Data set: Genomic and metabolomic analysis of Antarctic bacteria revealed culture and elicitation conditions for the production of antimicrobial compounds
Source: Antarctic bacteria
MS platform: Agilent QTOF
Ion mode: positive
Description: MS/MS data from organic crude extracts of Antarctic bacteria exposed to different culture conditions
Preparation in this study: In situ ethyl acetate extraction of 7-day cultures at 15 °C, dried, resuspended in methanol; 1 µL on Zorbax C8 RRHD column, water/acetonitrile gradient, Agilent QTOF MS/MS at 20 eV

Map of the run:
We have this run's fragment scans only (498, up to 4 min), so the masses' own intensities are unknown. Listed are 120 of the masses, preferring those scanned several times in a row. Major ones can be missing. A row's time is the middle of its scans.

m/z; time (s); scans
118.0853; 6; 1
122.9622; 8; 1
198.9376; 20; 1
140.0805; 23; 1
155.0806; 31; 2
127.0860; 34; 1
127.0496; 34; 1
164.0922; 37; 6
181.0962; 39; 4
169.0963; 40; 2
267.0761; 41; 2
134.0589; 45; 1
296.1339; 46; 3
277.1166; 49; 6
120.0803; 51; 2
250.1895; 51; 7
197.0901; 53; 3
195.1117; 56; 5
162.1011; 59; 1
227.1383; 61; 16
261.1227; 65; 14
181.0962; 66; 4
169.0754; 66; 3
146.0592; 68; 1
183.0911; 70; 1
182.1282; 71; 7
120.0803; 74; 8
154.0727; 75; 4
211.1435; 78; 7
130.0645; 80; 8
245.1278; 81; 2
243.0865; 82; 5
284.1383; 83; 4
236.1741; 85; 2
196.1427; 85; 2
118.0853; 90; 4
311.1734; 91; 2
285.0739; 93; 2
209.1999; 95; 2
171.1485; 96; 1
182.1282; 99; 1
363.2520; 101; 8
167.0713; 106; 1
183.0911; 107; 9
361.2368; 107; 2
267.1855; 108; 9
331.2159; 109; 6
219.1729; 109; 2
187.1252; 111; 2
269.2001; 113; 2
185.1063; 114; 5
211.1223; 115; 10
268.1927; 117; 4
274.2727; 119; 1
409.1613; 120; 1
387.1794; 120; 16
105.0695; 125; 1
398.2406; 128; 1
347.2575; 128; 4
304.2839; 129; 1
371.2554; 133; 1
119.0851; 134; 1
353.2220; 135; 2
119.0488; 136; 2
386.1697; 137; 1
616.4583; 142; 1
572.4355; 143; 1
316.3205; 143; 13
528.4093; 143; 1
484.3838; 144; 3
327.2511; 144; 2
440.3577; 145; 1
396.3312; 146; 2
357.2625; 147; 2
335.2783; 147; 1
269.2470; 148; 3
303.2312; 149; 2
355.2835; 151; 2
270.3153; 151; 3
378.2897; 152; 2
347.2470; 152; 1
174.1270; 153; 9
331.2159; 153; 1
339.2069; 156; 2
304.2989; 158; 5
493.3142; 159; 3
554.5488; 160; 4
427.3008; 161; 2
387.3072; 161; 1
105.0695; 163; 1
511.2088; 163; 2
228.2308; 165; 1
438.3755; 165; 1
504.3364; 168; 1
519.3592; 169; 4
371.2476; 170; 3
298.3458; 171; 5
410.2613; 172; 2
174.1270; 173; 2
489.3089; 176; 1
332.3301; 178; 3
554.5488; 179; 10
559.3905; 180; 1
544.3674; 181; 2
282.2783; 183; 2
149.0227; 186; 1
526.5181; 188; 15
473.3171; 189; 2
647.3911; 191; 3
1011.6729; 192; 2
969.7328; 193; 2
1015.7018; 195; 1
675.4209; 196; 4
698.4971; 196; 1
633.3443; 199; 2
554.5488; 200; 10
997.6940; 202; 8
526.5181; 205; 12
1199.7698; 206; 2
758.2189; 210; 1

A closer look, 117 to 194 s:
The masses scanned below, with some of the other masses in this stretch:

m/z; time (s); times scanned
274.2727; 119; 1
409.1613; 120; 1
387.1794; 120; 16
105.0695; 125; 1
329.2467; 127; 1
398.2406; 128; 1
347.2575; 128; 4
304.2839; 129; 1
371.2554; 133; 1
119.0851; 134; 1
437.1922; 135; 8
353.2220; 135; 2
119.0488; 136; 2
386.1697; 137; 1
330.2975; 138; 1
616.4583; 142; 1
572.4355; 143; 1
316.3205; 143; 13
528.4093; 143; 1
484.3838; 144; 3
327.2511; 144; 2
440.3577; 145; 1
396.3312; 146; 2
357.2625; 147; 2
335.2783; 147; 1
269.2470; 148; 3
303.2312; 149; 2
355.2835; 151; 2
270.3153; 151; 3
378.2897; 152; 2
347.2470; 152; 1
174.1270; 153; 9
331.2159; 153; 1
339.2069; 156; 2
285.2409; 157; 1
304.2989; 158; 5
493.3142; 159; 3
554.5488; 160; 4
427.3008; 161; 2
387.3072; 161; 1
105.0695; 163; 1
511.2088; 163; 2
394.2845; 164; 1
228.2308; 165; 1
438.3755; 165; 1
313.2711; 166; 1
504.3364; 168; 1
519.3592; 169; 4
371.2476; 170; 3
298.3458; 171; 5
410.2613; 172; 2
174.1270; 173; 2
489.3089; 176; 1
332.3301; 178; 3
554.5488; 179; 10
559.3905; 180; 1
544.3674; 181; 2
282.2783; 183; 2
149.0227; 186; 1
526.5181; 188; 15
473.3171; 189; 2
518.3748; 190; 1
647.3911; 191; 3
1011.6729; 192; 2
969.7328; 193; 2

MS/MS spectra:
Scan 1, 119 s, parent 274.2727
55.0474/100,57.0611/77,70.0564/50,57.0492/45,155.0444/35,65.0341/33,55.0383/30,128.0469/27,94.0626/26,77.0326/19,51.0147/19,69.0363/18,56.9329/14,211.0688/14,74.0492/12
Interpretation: Ion formula probably C16H36NO2+. A better scan would help confirm this. Some main peaks are unassigned, so the spectrum may be mixed.

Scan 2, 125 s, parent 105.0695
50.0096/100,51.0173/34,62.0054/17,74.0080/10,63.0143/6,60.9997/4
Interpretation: Ion formula C8H9+; adduct and structure open. Some main peaks are unassigned, so the spectrum may be mixed.

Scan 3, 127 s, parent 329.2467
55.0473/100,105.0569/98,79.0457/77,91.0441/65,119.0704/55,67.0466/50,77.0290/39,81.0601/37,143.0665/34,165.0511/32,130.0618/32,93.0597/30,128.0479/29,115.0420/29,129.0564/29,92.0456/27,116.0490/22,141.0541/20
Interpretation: Ion formula C22H33O2+; adduct and structure open. A better scan would help confirm this. Some main peaks are unassigned, so the spectrum may be mixed.

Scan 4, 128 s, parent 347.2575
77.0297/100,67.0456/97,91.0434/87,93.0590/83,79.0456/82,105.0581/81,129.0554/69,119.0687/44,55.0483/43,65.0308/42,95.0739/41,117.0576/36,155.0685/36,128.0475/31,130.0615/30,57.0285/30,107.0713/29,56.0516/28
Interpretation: Ion formula probably C22H35O3+. A better scan would help confirm this. Some main peaks are unassigned, so the spectrum may be mixed.

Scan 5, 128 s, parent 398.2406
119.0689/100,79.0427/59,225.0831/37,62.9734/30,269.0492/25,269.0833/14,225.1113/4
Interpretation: C21H33N3NaO3+; most likely C21H33N3O3 as [M+Na]+. No structure assigned. This ion alone may not settle the call. Confidence 0.75.
Peak formulas, by exact mass: 119.0689: C5H11O3+

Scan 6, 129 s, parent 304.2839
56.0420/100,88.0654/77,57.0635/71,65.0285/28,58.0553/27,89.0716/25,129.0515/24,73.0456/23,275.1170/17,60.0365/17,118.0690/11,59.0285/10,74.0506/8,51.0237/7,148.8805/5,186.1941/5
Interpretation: Ion formula probably C17H38NO3+. This ion alone may not settle the call. Some main peaks are unassigned, so the spectrum may be mixed.

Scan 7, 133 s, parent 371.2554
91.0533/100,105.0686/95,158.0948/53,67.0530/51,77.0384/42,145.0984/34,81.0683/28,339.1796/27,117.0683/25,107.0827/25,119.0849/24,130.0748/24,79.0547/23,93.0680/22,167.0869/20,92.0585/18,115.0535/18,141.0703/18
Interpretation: C24H35O3+; most likely C24H34O3 as [M+H]+. No structure assigned. A better scan would help confirm this. Confidence 0.77.
Peak formulas, by exact mass: 67.0530: C5H7+; 77.0384: C6H5+; 79.0547: C6H7+; 81.0683: C6H9+; 91.0533: C7H7+; 93.0680: C7H9+; 105.0686: C8H9+; 115.0535: C9H7+; 117.0683: C9H9+; 119.0849: C9H11+; 141.0703: C11H9+

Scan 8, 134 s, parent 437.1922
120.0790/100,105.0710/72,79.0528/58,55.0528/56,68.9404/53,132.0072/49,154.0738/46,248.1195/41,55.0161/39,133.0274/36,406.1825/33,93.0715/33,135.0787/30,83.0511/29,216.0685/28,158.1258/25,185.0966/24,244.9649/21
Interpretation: By mass alone: 55.0528 C4H7+, 55.0161 C3H3O+.

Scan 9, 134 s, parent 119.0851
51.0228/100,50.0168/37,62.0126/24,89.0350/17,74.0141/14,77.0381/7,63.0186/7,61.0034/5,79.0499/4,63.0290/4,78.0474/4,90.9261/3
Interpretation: Ion formula C9H11+; adduct and structure open. A better scan would help confirm this. Confidence 0.97.
Peak formulas, by exact mass: 51.0228: C4H3+ (C5H8 lost); 77.0381: C6H5+ (C3H6 lost)

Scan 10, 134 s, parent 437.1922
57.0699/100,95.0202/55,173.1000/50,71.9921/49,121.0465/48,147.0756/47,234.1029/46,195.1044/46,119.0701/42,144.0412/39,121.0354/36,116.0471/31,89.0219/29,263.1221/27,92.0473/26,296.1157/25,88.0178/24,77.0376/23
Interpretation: Ion formula probably C24H30NaO6+. A better scan would help confirm this.

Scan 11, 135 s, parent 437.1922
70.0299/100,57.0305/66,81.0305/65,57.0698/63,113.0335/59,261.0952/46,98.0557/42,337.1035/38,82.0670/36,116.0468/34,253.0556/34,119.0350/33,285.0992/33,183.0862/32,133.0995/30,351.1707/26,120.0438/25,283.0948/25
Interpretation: Ion formula probably C24H30NaO6+. A better scan would help confirm this.

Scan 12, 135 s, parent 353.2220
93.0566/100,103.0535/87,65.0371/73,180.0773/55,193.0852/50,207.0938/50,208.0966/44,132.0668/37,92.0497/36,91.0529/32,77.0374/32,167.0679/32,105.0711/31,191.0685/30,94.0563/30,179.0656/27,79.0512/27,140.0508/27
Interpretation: Ion formula probably C22H29N2O2+.

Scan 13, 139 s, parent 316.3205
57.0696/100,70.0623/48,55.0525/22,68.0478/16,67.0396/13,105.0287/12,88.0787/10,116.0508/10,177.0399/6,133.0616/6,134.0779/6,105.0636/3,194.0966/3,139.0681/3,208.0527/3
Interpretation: Ion formula C19H42NO2+; adduct and structure open. A better scan would help confirm this. Confidence 0.97.
Peak formulas, by exact mass: 55.0525: C4H7+; 57.0696: C4H9+
Chance of each structure for C19H38O2 [M+NH4]+: FA 19:0, CCCCCCCCCCCCCCCCCCC(=O)O (0.15); pristanate, CC(C)CCCC(C)CCCC(C)CCCC(C)C(=O)O (0.03); something else (0.82)

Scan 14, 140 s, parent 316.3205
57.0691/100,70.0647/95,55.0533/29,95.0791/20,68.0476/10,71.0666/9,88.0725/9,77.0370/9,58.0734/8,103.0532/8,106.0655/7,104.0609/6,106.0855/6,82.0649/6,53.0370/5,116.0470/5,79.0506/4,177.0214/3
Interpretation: Tentatively 2-[2-hydroxyethyl(pentadecyl)amino]ethanol, CCCCCCCCCCCCCCCN(CCO)CCO or a related isomer (C19H41NO2, [M+H]+). Confidence 0.54. Class: Organonitrogen compounds.
Peak formulas, by exact mass: 53.0370: C4H5+; 55.0533: C4H7+; 57.0691: C4H9+; 68.0476: C4H6N+; 70.0647: C4H8N+; 82.0649: C5H8N+; 106.0855: C4H12NO2+

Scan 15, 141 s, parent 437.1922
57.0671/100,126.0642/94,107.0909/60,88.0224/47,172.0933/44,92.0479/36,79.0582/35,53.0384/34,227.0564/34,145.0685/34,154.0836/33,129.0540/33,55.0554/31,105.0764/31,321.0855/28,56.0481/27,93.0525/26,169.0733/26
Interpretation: Ion formula probably C24H30NaO6+. A better scan would help confirm this.

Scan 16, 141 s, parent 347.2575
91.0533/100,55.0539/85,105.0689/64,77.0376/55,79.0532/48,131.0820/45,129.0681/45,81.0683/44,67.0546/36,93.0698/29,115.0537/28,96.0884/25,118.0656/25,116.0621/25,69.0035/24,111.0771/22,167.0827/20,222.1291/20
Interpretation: Ion formula C22H35O3+; adduct and structure open. Confidence 0.97.
Peak formulas, by exact mass: 55.0539: C4H7+; 67.0546: C5H7+; 77.0376: C6H5+; 79.0532: C6H7+; 81.0683: C6H9+; 91.0533: C7H7+; 93.0698: C7H9+; 105.0689: C8H9+; 115.0537: C9H7+; 129.0681: C10H9+

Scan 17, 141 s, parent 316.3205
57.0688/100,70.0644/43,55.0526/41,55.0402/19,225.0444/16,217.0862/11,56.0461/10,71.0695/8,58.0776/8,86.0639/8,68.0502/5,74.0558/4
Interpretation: Tentatively 2-[2-hydroxyethyl(pentadecyl)amino]ethanol, CCCCCCCCCCCCCCCN(CCO)CCO or a related isomer (C19H41NO2, [M+H]+). Confidence 0.54. Class: Organonitrogen compounds.
Peak formulas, by exact mass: 55.0526: C4H7+; 57.0688: C4H9+; 68.0502: C4H6N+; 70.0644: C4H8N+

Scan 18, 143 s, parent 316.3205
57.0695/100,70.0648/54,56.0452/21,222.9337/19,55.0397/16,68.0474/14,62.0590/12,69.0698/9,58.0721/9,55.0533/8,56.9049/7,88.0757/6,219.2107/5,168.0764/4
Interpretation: Tentatively 2-[2-hydroxyethyl(pentadecyl)amino]ethanol, CCCCCCCCCCCCCCCN(CCO)CCO or a related isomer (C19H41NO2, [M+H]+). Confidence 0.54. Class: Organonitrogen compounds.
Peak formulas, by exact mass: 55.0533: C4H7+; 57.0695: C4H9+; 62.0590: C2H8NO+; 69.0698: C5H9+; 70.0648: C4H8N+; 88.0757: C4H10NO+

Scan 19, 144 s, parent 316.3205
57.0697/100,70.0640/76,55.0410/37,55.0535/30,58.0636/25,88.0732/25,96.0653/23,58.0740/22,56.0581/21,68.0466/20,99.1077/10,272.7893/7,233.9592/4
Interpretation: Tentatively 2-[2-hydroxyethyl(pentadecyl)amino]ethanol, CCCCCCCCCCCCCCCN(CCO)CCO or a related isomer (C19H41NO2, [M+H]+). Confidence 0.54. Class: Organonitrogen compounds.
Peak formulas, by exact mass: 55.0535: C4H7+; 57.0697: C4H9+; 58.0636: C3H8N+; 70.0640: C4H8N+

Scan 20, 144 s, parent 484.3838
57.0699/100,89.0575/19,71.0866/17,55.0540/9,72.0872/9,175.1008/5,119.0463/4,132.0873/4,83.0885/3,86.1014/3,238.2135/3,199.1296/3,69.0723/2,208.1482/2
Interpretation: Tentatively CCCCCCCCCCOCCOCCOCCOCCOCCOCCOCCO or a related isomer (C24H50O8, [M+NH4]+). Confidence 0.54. Class: Organooxygen compounds. A better scan would help confirm this.
Peak formulas, by exact mass: 55.0540: C4H7+; 57.0699: C4H9+; 71.0866: C5H11+

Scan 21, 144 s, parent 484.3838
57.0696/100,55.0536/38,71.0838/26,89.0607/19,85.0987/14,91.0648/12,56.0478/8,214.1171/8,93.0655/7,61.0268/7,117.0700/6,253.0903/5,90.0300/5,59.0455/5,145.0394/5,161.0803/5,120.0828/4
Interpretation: C24H54NO8+; most likely C24H50O8 as [M+NH4]+. No structure assigned. Confidence 0.88. Class: Organooxygen compounds.
Peak formulas, by exact mass: 55.0536: C4H7+; 57.0696: C4H9+; 61.0268: C2H5O2+; 71.0838: C5H11+; 89.0607: C4H9O2+; 117.0700: C9H9+; 161.0803: C7H13O4+
Chance of each structure for C24H50O8 [M+NH4]+: CCCCCCCCCCOCCOCCOCCOCCOCCOCCOCCO (0.50); CC(C)CCCCCCCOCCOCCOCCOCCOCCOCCOCCO (0.05); CCCCCCCCOCCOCCOCCOCCOCCOCCOCCOCC (0.04); something else (0.41)

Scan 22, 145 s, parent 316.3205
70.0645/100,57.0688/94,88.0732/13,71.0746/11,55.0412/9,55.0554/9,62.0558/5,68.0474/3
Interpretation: Tentatively 2-[2-hydroxyethyl(pentadecyl)amino]ethanol, CCCCCCCCCCCCCCCN(CCO)CCO or a related isomer (C19H41NO2, [M+H]+). Confidence 0.56. Class: Organonitrogen compounds.
Peak formulas, by exact mass: 55.0554: C4H7+; 57.0688: C4H9+; 70.0645: C4H8N+

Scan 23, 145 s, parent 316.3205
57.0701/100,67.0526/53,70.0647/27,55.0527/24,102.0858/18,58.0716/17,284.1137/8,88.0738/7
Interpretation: Ion formula C19H42NO2+; adduct and structure open. Confidence 0.98.
Peak formulas, by exact mass: 55.0527: C4H7+; 57.0701: C4H9+; 67.0526: C5H7+

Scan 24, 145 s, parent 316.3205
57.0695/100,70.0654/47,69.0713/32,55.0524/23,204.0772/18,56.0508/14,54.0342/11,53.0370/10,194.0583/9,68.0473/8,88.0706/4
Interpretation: C19H42NO2+; most likely C19H41NO2 as [M+H]+. No structure assigned. Confidence 0.74.
Peak formulas, by exact mass: 53.0370: C4H5+; 54.0342: C3H4N+; 55.0524: C4H7+; 56.0508: C3H6N+; 57.0695: C4H9+; 69.0713: C5H9+; 70.0654: C4H8N+
Chance of each structure for C19H41NO2 [M+H]+: 2-[2-hydroxyethyl(pentadecyl)amino]ethanol, CCCCCCCCCCCCCCCN(CCO)CCO (0.10); something else (0.90)

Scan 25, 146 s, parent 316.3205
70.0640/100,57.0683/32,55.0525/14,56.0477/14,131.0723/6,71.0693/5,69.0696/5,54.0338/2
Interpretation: Tentatively 2-[2-hydroxyethyl(pentadecyl)amino]ethanol, CCCCCCCCCCCCCCCN(CCO)CCO or a related isomer (C19H41NO2, [M+H]+). Confidence 0.53. Class: Organonitrogen compounds.
Peak formulas, by exact mass: 55.0525: C4H7+; 56.0477: C3H6N+; 57.0683: C4H9+; 69.0696: C5H9+; 70.0640: C4H8N+

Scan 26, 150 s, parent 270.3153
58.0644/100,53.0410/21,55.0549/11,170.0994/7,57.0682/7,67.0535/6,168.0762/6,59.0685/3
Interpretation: Ion formula C18H40N+; adduct and structure open. Confidence 0.99. Class: Organonitrogen compounds.
Peak formulas, by exact mass: 55.0549: C4H7+; 57.0682: C4H9+; 58.0644: C3H8N+
Chance of each structure: Dimethyldioctylammonium, CCCCCCCC[N+](C)(C)CCCCCCCC as [M]+ (0.10); N,N-dimethylhexadecan-1-amine, CCCCCCCCCCCCCCCCN(C)C as [M+H]+ (0.08); something else (0.82)

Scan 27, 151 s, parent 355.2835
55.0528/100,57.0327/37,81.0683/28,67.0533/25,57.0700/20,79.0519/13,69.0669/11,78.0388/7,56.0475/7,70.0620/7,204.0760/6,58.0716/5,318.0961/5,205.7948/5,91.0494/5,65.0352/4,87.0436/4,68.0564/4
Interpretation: Ion formula C21H39O4+; adduct and structure open. Confidence 1.00.
Peak formulas, by exact mass: 55.0528: C4H7+; 57.0327: C3H5O+; 57.0700: C4H9+; 67.0533: C5H7+; 81.0683: C6H9+; 87.0436: C4H7O2+

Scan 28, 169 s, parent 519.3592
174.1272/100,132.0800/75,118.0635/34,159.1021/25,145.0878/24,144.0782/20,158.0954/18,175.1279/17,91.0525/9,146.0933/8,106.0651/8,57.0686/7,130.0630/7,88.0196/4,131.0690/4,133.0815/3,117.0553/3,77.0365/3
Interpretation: By mass alone: 106.0651 C7H8N+, 57.0686 C4H9+.

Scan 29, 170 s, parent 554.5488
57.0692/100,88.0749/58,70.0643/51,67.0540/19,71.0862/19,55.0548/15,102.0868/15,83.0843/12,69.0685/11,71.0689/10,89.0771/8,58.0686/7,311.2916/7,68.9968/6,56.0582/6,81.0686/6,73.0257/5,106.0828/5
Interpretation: Ion formula probably C35H72NO3+. Confidence 0.88.
Peak formulas, by exact mass: 55.0548: C4H7+; 57.0692: C4H9+; 67.0540: C5H7+; 68.9968: C3HO2+; 69.0685: C5H9+; 71.0862: C5H11+; 81.0686: C6H9+; 83.0843: C6H11+; 311.2916: C20H39O2+

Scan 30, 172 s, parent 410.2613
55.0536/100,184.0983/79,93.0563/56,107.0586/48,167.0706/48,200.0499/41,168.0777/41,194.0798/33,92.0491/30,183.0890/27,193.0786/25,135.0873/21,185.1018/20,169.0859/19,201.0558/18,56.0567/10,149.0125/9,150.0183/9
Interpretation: Ion formula probably C25H36N3S+. Confidence 0.78.
Peak formulas, by exact mass: 55.0536: C4H7+; 92.0491: C6H6N+; 107.0586: C6H7N2+; 193.0786: C10H13N2S+

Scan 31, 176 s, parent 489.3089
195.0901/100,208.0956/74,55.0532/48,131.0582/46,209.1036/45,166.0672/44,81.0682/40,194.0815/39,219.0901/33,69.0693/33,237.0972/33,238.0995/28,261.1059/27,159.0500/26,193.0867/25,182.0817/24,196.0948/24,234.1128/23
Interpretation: By mass alone: 69.0693 C5H9+, 55.0532 C4H7+.

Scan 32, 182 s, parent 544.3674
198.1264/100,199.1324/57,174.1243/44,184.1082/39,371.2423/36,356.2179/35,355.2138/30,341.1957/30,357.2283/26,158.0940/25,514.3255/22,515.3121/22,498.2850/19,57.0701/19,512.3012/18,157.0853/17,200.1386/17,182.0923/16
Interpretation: Ion formula probably C38H46N3+. A better scan would help confirm this. Some main peaks are unassigned, so the spectrum may be mixed.

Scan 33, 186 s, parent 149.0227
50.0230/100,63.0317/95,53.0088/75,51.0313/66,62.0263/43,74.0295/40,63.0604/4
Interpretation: Ion formula probably C8H5O3+. Some main peaks are unassigned, so the spectrum may be mixed.

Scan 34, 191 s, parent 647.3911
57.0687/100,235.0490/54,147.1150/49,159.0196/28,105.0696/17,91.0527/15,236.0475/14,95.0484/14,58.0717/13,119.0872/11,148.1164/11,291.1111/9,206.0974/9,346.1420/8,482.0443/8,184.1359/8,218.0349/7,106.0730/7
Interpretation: By mass alone: 105.0696 C8H9+, 57.0687 C4H9+.

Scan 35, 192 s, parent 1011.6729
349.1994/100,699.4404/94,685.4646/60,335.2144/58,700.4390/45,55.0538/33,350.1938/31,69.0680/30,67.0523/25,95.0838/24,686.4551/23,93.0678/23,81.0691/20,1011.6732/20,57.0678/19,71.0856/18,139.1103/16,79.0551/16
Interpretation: Ion formula probably C57H96NaO13+.
Peak formulas, by exact mass: 55.0538: C4H7+; 71.0856: C5H11+; 79.0551: C6H7+; 81.0691: C6H9+; 1011.6732: C57H96NaO13+ (precursor)

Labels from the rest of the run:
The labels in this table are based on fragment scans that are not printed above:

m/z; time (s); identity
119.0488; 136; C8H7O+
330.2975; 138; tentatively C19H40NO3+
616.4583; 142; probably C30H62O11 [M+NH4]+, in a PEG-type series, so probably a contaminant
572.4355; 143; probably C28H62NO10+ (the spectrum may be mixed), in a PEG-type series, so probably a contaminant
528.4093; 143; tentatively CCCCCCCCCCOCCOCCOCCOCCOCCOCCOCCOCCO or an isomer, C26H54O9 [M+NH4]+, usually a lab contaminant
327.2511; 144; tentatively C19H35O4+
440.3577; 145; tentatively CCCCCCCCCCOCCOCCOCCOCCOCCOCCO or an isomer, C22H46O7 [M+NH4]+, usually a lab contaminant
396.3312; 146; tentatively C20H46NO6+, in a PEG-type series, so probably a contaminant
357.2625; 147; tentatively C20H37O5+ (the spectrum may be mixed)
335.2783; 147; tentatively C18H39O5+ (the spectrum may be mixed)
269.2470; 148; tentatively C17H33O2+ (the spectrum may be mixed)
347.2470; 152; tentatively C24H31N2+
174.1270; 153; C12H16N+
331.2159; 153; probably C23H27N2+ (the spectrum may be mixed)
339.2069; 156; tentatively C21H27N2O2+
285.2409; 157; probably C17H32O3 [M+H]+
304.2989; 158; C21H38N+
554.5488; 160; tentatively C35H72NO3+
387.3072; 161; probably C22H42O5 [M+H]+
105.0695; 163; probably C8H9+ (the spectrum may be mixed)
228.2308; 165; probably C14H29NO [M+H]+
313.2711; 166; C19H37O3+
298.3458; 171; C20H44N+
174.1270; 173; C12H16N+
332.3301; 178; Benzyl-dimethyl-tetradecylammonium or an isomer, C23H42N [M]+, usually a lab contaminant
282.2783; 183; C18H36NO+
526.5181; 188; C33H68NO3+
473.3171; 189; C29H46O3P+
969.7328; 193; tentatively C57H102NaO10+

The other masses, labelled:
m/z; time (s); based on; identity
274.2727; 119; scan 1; tentatively C16H36NO2+ (the spectrum may be mixed)
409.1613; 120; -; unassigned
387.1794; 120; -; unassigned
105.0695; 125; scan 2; probably C8H9+ (the spectrum may be mixed)
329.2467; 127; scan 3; probably C22H33O2+ (the spectrum may be mixed)
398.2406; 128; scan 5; probably C21H33N3O3 [M+Na]+
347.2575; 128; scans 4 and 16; tentatively C22H35O3+ (the spectrum may be mixed)
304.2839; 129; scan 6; tentatively C17H38NO3+ (the spectrum may be mixed)
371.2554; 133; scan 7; probably C24H34O3 [M+H]+
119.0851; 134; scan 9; probably C9H11+
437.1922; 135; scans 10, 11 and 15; tentatively C24H30NaO6+
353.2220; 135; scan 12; tentatively C22H29N2O2+
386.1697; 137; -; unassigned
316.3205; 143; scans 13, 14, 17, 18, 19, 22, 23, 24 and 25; tentatively 2-[2-hydroxyethyl(pentadecyl)amino]ethanol or an isomer, C19H41NO2 [M+H]+, usually a lab contaminant
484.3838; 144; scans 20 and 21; tentatively CCCCCCCCCCOCCOCCOCCOCCOCCOCCOCCO or an isomer, C24H50O8 [M+NH4]+, usually a lab contaminant
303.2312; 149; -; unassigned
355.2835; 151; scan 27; C21H39O4+
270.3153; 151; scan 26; C18H40N+
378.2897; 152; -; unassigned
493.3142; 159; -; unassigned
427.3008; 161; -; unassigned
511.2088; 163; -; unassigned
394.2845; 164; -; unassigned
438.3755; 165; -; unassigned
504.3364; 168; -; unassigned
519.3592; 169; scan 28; unassigned
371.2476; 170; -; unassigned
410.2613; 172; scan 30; tentatively C25H36N3S+
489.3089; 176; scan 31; unassigned
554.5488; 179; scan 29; tentatively C35H72NO3+
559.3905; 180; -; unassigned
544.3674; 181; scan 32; tentatively C38H46N3+ (the spectrum may be mixed)
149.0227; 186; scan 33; tentatively C8H5O3+ (the spectrum may be mixed)
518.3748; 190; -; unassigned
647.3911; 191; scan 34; unassigned
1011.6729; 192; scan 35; tentatively C57H96NaO13+